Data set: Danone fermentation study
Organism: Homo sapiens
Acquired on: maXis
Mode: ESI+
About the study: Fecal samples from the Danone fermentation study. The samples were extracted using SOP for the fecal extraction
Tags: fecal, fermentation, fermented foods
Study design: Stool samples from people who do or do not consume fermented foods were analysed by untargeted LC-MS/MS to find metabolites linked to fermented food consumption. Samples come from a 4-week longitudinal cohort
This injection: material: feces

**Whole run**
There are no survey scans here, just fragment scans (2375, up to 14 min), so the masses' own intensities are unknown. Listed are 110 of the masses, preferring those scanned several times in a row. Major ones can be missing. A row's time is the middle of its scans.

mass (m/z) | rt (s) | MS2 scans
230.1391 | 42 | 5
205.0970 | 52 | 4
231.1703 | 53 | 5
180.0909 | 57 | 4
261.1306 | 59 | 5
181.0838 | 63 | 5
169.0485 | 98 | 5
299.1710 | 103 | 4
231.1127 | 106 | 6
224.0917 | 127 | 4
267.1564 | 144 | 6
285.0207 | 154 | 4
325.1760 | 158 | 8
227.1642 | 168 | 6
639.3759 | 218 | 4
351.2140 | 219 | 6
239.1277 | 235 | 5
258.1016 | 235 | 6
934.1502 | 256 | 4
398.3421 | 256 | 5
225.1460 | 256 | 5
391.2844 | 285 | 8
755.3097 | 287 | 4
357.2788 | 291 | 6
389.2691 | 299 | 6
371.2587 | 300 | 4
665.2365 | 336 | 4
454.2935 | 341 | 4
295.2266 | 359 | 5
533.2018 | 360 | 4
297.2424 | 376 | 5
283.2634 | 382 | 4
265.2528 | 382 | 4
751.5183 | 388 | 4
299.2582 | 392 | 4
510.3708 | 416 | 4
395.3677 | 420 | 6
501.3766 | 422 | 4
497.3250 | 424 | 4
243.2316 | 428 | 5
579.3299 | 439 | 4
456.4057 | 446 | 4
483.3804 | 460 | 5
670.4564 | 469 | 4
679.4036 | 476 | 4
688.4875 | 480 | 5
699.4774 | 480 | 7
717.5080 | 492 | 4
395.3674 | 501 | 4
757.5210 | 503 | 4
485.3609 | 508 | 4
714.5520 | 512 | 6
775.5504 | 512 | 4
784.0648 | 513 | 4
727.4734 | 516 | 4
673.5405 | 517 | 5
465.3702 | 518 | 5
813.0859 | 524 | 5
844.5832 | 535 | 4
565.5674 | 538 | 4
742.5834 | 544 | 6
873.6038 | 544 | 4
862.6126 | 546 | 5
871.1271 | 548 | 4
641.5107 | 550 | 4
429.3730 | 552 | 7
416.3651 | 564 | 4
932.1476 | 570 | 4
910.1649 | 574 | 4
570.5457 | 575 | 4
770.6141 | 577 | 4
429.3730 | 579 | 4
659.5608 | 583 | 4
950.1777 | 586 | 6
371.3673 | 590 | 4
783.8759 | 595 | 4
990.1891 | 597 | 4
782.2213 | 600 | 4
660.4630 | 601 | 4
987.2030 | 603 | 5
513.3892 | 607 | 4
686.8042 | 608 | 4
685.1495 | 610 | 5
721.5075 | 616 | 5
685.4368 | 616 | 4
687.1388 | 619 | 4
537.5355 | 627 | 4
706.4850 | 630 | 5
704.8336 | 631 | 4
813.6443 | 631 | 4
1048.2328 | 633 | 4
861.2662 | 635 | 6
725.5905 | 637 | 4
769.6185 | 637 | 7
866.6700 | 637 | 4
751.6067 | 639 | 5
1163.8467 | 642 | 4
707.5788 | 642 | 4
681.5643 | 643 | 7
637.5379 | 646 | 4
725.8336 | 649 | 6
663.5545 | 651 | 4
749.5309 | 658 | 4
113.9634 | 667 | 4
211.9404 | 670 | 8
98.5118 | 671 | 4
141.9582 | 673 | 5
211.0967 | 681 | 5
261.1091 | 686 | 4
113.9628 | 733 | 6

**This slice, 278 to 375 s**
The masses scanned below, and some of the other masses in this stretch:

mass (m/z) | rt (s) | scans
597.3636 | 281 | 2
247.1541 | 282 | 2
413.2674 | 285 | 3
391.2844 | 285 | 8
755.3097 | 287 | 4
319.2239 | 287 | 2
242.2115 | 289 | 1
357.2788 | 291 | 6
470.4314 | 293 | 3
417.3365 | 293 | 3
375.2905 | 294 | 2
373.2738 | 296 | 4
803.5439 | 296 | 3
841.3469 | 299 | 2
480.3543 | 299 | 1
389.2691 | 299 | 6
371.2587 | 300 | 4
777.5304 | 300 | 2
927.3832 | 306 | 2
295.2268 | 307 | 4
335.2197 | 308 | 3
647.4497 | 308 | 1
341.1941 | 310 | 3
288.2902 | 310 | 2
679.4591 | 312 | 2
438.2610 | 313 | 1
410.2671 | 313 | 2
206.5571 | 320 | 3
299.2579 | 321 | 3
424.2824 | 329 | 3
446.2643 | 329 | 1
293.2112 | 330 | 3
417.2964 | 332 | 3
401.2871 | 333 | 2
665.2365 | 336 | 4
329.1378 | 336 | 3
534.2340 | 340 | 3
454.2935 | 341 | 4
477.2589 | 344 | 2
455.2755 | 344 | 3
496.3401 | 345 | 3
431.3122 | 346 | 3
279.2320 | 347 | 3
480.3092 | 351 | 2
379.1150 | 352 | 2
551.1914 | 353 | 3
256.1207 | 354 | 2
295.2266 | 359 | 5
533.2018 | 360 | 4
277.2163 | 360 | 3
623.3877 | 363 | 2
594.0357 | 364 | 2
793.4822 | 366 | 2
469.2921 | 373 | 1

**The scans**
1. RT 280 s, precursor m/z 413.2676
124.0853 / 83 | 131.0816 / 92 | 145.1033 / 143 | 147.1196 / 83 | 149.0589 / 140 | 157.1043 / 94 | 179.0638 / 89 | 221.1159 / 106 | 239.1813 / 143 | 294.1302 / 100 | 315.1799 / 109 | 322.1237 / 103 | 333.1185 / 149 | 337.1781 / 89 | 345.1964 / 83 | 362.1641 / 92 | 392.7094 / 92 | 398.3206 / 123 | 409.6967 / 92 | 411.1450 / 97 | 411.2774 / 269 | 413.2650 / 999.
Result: Small ions: 131.0816 C5H11N2O2+.

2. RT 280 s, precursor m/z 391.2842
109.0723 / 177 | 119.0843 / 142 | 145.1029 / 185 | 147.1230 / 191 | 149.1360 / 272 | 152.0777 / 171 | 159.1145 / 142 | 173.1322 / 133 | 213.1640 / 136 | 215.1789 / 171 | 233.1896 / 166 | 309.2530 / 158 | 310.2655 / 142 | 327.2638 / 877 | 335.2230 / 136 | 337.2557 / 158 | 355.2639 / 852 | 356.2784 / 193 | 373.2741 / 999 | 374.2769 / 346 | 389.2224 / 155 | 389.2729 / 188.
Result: The ion is C24H39O4+.

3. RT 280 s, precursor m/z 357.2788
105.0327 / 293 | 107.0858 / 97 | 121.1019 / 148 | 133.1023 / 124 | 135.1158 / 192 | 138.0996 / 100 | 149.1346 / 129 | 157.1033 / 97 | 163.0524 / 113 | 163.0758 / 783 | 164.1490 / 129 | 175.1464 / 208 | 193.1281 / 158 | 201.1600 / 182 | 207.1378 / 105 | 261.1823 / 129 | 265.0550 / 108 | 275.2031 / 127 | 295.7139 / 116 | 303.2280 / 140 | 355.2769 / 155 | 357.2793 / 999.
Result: Ion formula probably C24H37O2+.

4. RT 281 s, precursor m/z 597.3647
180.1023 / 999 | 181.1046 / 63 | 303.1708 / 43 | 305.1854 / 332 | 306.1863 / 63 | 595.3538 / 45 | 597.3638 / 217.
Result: Likely Stercobilinogen, CCC1C(=O)NC(Cc2[nH]c(Cc3[nH]c(CC4NC(=O)C(C)C4CC)c(C)c3CCC(=O)O)c(CCC(=O)O)c2C)C1C (C33H48N4O6, [M+H]+). Class: Tetrapyrroles and derivatives.
Annotated peaks:
  m/z 180.1023 C10H14NO2+
  m/z 303.1708 C17H23N2O3+
  m/z 305.1854 C17H25N2O3+
  m/z 597.3638 C33H49N4O6+ (precursor)
Candidates for C33H48N4O6 [M+H]+, with the chance of each:
  Stercobilinogen, CCC1C(=O)NC(Cc2[nH]c(Cc3[nH]c(CC4NC(=O)C(C)C4CC)c(C)c3CCC(=O)O)c(CCC(=O)O)c2C)C1C, p=0.71
  not listed, p=0.29

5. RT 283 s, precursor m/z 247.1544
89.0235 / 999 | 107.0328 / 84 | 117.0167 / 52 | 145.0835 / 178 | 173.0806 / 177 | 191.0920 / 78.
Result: Ion C12H23O5+, likely [M+H]+ of C12H22O5; structure open. A better scan would help confirm this.
Annotated peaks:
  m/z 89.0235 C3H5O3+
  m/z 107.0328 C3H7O4+
  m/z 173.0806 C8H13O4+ (loss of C4H10O)
  m/z 191.0920 C8H15O5+ (loss of C4H8)
Candidates for C12H22O5 [M+H]+, with the chance of each:
  dibutyl (s)-malate, CCCCOC(=O)CC(O)C(=O)OCCCC, p=0.13
  butyl 2-(2-butoxy-2-oxoethoxy)acetate, CCCCOC(=O)COCC(=O)OCCCC, p=0.08
  not listed, p=0.79

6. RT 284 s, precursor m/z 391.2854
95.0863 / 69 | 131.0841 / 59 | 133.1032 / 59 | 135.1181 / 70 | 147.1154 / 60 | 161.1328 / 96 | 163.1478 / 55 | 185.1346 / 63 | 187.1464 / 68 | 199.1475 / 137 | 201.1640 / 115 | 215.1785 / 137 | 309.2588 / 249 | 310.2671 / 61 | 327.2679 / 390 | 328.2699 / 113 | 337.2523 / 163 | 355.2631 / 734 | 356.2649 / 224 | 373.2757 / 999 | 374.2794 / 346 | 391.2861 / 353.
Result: [M+H]+ of C24H38O4; best candidate, uncertain: 12-Ketolithocholic acid, CC(CCC(=O)O)C1CCC2C3CCC4CC(O)CCC4(C)C3CC(=O)C12C.

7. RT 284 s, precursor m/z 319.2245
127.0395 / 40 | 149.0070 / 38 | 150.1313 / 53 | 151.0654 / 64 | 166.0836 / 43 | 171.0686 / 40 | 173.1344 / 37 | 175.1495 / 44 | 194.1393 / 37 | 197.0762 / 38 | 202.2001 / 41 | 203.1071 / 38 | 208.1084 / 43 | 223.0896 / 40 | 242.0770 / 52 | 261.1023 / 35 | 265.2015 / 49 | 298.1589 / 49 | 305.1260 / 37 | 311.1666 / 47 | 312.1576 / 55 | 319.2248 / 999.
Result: The ion is C18H32NaO3+. Another ion of the same compound would help confirm this.

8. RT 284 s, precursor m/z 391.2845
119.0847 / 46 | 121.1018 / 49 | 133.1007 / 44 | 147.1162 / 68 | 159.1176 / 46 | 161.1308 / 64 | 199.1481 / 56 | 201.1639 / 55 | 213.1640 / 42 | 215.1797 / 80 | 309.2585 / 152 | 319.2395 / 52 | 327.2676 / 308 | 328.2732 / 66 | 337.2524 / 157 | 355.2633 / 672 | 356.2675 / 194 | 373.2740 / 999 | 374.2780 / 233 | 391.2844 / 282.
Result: [M+H]+ of C24H38O4; best candidate, uncertain: 12-Ketolithocholic acid, CC(CCC(=O)O)C1CCC2C3CCC4CC(O)CCC4(C)C3CC(=O)C12C. Class: Steroids and steroid derivatives.
Annotated peaks:
  m/z 119.0847 C9H11+
  m/z 121.1018 C9H13+
  m/z 133.1007 C10H13+
  m/z 147.1162 C11H15+
  m/z 159.1176 C12H15+
  m/z 199.1481 C15H19+
  m/z 201.1639 C15H21+
  m/z 213.1640 C16H21+
  m/z 215.1797 C16H23+
  m/z 309.2585 C23H33+
  m/z 327.2676 C23H35O+ (loss of CH2O2 + H2O)
  m/z 337.2524 C24H33O+ (loss of 3 H2O)
  m/z 355.2633 C24H35O2+ (loss of 2 H2O)
  m/z 373.2740 C24H37O3+ (loss of H2O)
  m/z 391.2844 C24H39O4+ (precursor)
Candidates for C24H38O4 [M+H]+, with the chance of each:
  12-Ketolithocholic acid, CC(CCC(=O)O)C1CCC2C3CCC4CC(O)CCC4(C)C3CC(=O)C12C, p=0.59
  CC(CCC(=O)O)C1CCC2C3CCC4CCCCC4(C)C3C(=O)C(O)C12C, p=0.07
  3beta-Hydroxy-11-oxo-5beta-cholan-24-oic Acid, CC(CCC(=O)O)C1CCC2C3CCC4CC(O)CCC4(C)C3C(=O)CC12C, p=0.04
  3a,7k-chenodeoxy-cholic-acid, CC(CCC(=O)O)C1CCC2C3C(=O)CC4CC(O)CCC4(C)C3CCC12C, p=0.04
  7beta-Hydroxy-12-oxo-5beta-cholan-24-oic Acid, CC(CCC(=O)O)C1CCC2C3C(O)CC4CCCCC4(C)C3CC(=O)C12C, p=0.04
  not listed, p=0.22

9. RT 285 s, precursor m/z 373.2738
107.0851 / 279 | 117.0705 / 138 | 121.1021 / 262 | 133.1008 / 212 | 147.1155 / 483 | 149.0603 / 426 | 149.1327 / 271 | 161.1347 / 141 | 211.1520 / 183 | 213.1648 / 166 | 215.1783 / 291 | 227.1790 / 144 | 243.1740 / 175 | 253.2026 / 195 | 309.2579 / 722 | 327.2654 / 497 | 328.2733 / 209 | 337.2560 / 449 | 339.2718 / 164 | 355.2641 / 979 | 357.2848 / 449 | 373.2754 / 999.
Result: The ion is C24H37O3+.

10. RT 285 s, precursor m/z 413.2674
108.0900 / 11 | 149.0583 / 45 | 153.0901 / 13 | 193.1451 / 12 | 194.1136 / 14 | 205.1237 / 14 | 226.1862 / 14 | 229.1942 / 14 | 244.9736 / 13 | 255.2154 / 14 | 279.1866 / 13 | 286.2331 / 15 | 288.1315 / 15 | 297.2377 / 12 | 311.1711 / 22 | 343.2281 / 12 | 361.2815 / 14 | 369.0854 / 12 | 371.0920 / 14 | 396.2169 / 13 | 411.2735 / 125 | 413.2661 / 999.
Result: Elutes with scan 6, and the two masses fit one molecule, C24H38O4, as [M+H]+ there and [M+Na]+ here. That would make the ion C24H38NaO4+.

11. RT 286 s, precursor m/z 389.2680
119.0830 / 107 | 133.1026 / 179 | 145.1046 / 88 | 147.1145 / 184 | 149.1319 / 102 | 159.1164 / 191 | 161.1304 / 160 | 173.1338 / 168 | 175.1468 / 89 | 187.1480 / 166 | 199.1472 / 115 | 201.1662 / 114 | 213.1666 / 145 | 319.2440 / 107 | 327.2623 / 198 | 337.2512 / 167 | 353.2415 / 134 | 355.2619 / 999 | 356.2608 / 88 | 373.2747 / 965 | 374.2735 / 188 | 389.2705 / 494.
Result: The ion is C24H37O4+. A better scan would help confirm this.

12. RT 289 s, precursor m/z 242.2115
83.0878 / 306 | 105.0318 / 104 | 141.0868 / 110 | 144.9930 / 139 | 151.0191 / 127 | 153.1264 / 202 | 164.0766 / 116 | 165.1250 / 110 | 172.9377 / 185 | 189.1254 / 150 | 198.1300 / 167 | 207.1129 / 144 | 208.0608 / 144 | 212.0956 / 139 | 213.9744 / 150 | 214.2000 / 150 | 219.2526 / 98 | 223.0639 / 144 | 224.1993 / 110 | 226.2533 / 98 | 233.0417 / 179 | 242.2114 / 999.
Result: Ion formula probably C14H28NO2+.

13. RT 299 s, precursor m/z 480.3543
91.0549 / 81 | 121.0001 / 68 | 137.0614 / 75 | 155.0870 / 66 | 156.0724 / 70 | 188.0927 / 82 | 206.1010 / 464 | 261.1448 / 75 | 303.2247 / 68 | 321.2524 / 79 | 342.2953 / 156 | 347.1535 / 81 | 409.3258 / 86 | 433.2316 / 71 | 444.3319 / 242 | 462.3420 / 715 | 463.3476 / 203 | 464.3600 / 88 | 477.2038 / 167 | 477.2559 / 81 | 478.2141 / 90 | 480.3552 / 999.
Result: Neutral losses: H2O to 462.3420, 2 H2O to 444.3319.

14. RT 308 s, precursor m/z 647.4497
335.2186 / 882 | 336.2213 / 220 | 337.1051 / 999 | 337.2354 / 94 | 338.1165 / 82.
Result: The ion is C36H64NaO8+.

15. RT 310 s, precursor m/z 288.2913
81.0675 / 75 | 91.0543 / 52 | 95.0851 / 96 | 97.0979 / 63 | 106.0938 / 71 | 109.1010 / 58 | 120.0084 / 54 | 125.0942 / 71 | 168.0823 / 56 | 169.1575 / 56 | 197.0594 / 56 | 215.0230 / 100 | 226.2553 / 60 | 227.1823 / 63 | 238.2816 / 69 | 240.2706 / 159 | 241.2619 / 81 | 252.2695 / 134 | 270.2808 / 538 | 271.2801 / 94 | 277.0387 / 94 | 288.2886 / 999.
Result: Neutral losses: H2O to 270.2808, 2 H2O to 252.2695.

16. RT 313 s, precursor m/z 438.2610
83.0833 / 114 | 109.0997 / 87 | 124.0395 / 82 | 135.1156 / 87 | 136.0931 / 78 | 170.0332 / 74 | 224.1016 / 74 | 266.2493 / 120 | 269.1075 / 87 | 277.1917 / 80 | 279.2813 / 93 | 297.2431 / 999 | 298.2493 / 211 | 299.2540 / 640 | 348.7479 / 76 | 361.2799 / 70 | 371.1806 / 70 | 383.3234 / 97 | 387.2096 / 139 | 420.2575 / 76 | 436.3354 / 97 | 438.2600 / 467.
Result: LPE 15:1, C20H40NO7P, [M+H]+; lysophosphatidylethanolamine by its class-specific fragments.
Annotated peaks:
  m/z 124.0395 C6H6NO2+
  m/z 277.1917 C14H30O3P+
  m/z 297.2431 C18H33O3+
  m/z 438.2600 C20H41NO7P+ (precursor)

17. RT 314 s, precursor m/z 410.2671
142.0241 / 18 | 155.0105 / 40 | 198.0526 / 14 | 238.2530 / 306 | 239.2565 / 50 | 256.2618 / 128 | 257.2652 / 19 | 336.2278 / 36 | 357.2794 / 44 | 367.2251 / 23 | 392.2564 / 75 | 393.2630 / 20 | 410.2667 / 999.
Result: Lipid LPE O-14:1 (C19H40NO6P, [M+H]+); chains and positions are not fixed.
Annotated peaks:
  m/z 155.0105 C3H8O5P+
  m/z 198.0526 C5H13NO5P+
  m/z 238.2530 C16H32N+
  m/z 367.2251 C17H36O6P+ (loss of C2H5N)
  m/z 392.2564 C19H39NO5P+ (loss of H2O)
  m/z 410.2667 C19H41NO6P+ (precursor)

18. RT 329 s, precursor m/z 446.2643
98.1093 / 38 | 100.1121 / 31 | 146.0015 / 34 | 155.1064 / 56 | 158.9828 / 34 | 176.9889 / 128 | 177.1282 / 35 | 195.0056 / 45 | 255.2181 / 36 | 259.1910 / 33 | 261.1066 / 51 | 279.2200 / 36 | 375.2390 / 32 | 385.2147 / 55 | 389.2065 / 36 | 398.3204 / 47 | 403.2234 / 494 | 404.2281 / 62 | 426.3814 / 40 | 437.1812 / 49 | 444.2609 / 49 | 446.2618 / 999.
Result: Ion formula probably C20H42NNaO6P+.

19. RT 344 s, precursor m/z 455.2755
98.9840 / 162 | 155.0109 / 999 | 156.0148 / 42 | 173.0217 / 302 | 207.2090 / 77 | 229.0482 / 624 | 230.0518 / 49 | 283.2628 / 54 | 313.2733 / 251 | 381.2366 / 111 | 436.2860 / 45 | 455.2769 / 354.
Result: A weak lead: LPG O-15:1, C21H43O8P, [M+H]+.
Annotated peaks:
  m/z 98.9840 H4O4P+
  m/z 155.0109 C3H8O5P+
  m/z 173.0217 C3H10O6P+
  m/z 283.2628 C18H35O2+
  m/z 313.2733 C19H37O3+
  m/z 455.2769 C21H44O8P+ (precursor)

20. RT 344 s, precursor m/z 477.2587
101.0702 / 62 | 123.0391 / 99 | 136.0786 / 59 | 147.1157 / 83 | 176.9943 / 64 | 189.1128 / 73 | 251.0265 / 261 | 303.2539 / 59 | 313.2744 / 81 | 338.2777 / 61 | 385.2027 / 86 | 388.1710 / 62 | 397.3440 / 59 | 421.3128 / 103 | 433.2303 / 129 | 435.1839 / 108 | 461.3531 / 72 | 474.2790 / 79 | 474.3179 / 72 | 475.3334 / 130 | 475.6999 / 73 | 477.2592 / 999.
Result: Comes out with scan 19, and together they fit one molecule, C21H43O8P, as [M+H]+ there and [M+Na]+ here. The ion is then C21H43NaO8P+.

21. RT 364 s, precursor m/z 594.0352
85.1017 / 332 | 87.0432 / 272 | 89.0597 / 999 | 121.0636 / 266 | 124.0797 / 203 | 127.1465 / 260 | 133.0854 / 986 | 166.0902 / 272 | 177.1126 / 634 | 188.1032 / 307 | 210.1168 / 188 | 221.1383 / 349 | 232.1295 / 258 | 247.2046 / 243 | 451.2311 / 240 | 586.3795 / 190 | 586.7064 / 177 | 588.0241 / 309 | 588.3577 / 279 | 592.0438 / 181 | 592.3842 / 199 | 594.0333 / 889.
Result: Precursor ion composition C22H16BrF3N7O5+; no structure assigned.
Annotated peaks:
  m/z 87.0432 C4H7O2+
  m/z 232.1295 C10H14N7+
  m/z 594.0333 C22H16BrF3N7O5+ (precursor)

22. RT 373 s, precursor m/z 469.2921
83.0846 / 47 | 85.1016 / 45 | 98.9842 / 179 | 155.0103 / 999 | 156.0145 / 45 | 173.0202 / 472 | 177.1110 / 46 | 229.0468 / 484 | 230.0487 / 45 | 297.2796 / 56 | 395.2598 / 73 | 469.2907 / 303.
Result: Lipid LPG O-16:1 (C22H45O8P, [M+H]+); chains and positions are not fixed.
Annotated peaks:
  m/z 83.0846 C6H11+
  m/z 85.1016 C6H13+
  m/z 98.9842 H4O4P+
  m/z 155.0103 C3H8O5P+
  m/z 173.0202 C3H10O6P+
  m/z 177.1110 C8H17O4+
  m/z 229.0468 C6H14O7P+
  m/z 297.2796 C19H37O2+
  m/z 469.2907 C22H46O8P+ (precursor)

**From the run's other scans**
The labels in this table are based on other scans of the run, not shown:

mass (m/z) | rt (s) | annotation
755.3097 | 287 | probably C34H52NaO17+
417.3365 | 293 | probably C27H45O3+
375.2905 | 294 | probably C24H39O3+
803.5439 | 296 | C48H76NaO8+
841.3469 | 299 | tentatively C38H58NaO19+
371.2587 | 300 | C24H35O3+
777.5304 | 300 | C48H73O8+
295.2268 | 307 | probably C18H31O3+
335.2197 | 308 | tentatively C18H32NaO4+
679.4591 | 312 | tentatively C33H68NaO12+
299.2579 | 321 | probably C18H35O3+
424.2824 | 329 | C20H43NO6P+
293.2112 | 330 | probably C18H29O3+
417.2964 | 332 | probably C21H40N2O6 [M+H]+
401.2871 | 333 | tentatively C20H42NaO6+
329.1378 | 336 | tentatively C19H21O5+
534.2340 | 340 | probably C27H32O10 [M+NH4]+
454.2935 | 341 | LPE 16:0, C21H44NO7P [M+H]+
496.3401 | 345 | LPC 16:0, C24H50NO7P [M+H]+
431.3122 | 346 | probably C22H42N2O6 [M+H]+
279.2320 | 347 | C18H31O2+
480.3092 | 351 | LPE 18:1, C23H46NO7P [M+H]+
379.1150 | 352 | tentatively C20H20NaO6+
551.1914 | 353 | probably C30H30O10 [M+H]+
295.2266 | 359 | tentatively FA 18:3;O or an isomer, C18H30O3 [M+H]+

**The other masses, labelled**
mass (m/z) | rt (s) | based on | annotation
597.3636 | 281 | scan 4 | likely Stercobilinogen, C33H48N4O6 [M+H]+
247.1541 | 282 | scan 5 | probably C12H22O5 [M+H]+
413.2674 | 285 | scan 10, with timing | probably [M+Na]+ of the molecule that gives 391.2844 (tentatively 12-Ketolithocholic acid)
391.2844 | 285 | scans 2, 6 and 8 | tentatively 12-Ketolithocholic acid, C24H38O4 [M+H]+
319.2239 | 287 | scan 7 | probably C18H32NaO3+
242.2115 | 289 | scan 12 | tentatively C14H28NO2+
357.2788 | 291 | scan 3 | tentatively C24H37O2+
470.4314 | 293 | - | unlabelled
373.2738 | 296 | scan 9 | probably C24H37O3+
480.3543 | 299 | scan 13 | unlabelled
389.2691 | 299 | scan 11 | probably C24H37O4+
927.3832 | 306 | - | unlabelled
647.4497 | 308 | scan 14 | probably C36H64NaO8+
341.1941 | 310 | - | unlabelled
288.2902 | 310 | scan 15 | unlabelled
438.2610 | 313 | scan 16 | LPE 15:1, C20H40NO7P [M+H]+
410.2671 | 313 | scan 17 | LPE O-14:1, C19H40NO6P [M+H]+
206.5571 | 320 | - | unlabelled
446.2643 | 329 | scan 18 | tentatively C20H42NNaO6P+
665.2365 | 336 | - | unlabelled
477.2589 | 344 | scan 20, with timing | probably [M+Na]+ of the molecule that gives 455.2755 (tentatively LPG O-15:1)
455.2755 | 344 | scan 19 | tentatively LPG O-15:1, C21H43O8P [M+H]+
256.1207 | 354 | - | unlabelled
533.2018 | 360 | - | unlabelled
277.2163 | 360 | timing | probably [M+H-H2O]+ of the molecule that gives 295.2266 (tentatively FA 18:3;O or an isomer)
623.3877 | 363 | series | likely an ethoxylated polymer, in a series with steps of C2H4O
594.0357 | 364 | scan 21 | C22H16BrF3N7O5+
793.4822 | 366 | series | likely an ethoxylated polymer, in a series with steps of C2H4O
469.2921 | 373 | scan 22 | LPG O-16:1, C22H45O8P [M+H]+

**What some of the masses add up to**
- At 285 s, 2 masses probably come from one molecule, tentatively 12-Ketolithocholic acid (C24H38O4): 391.2844 [M+H]+ and 413.2674 [M+Na]+.
- At 344 s, 2 masses probably come from one molecule, tentatively LPG O-15:1 (C21H43O8P): 455.2755 [M+H]+ and 477.2589 [M+Na]+.
- At 359 s, 2 masses probably come from one molecule, tentatively FA 18:3;O or an isomer (C18H30O3): 295.2266 [M+H]+ and 277.2163 [M+H-H2O]+.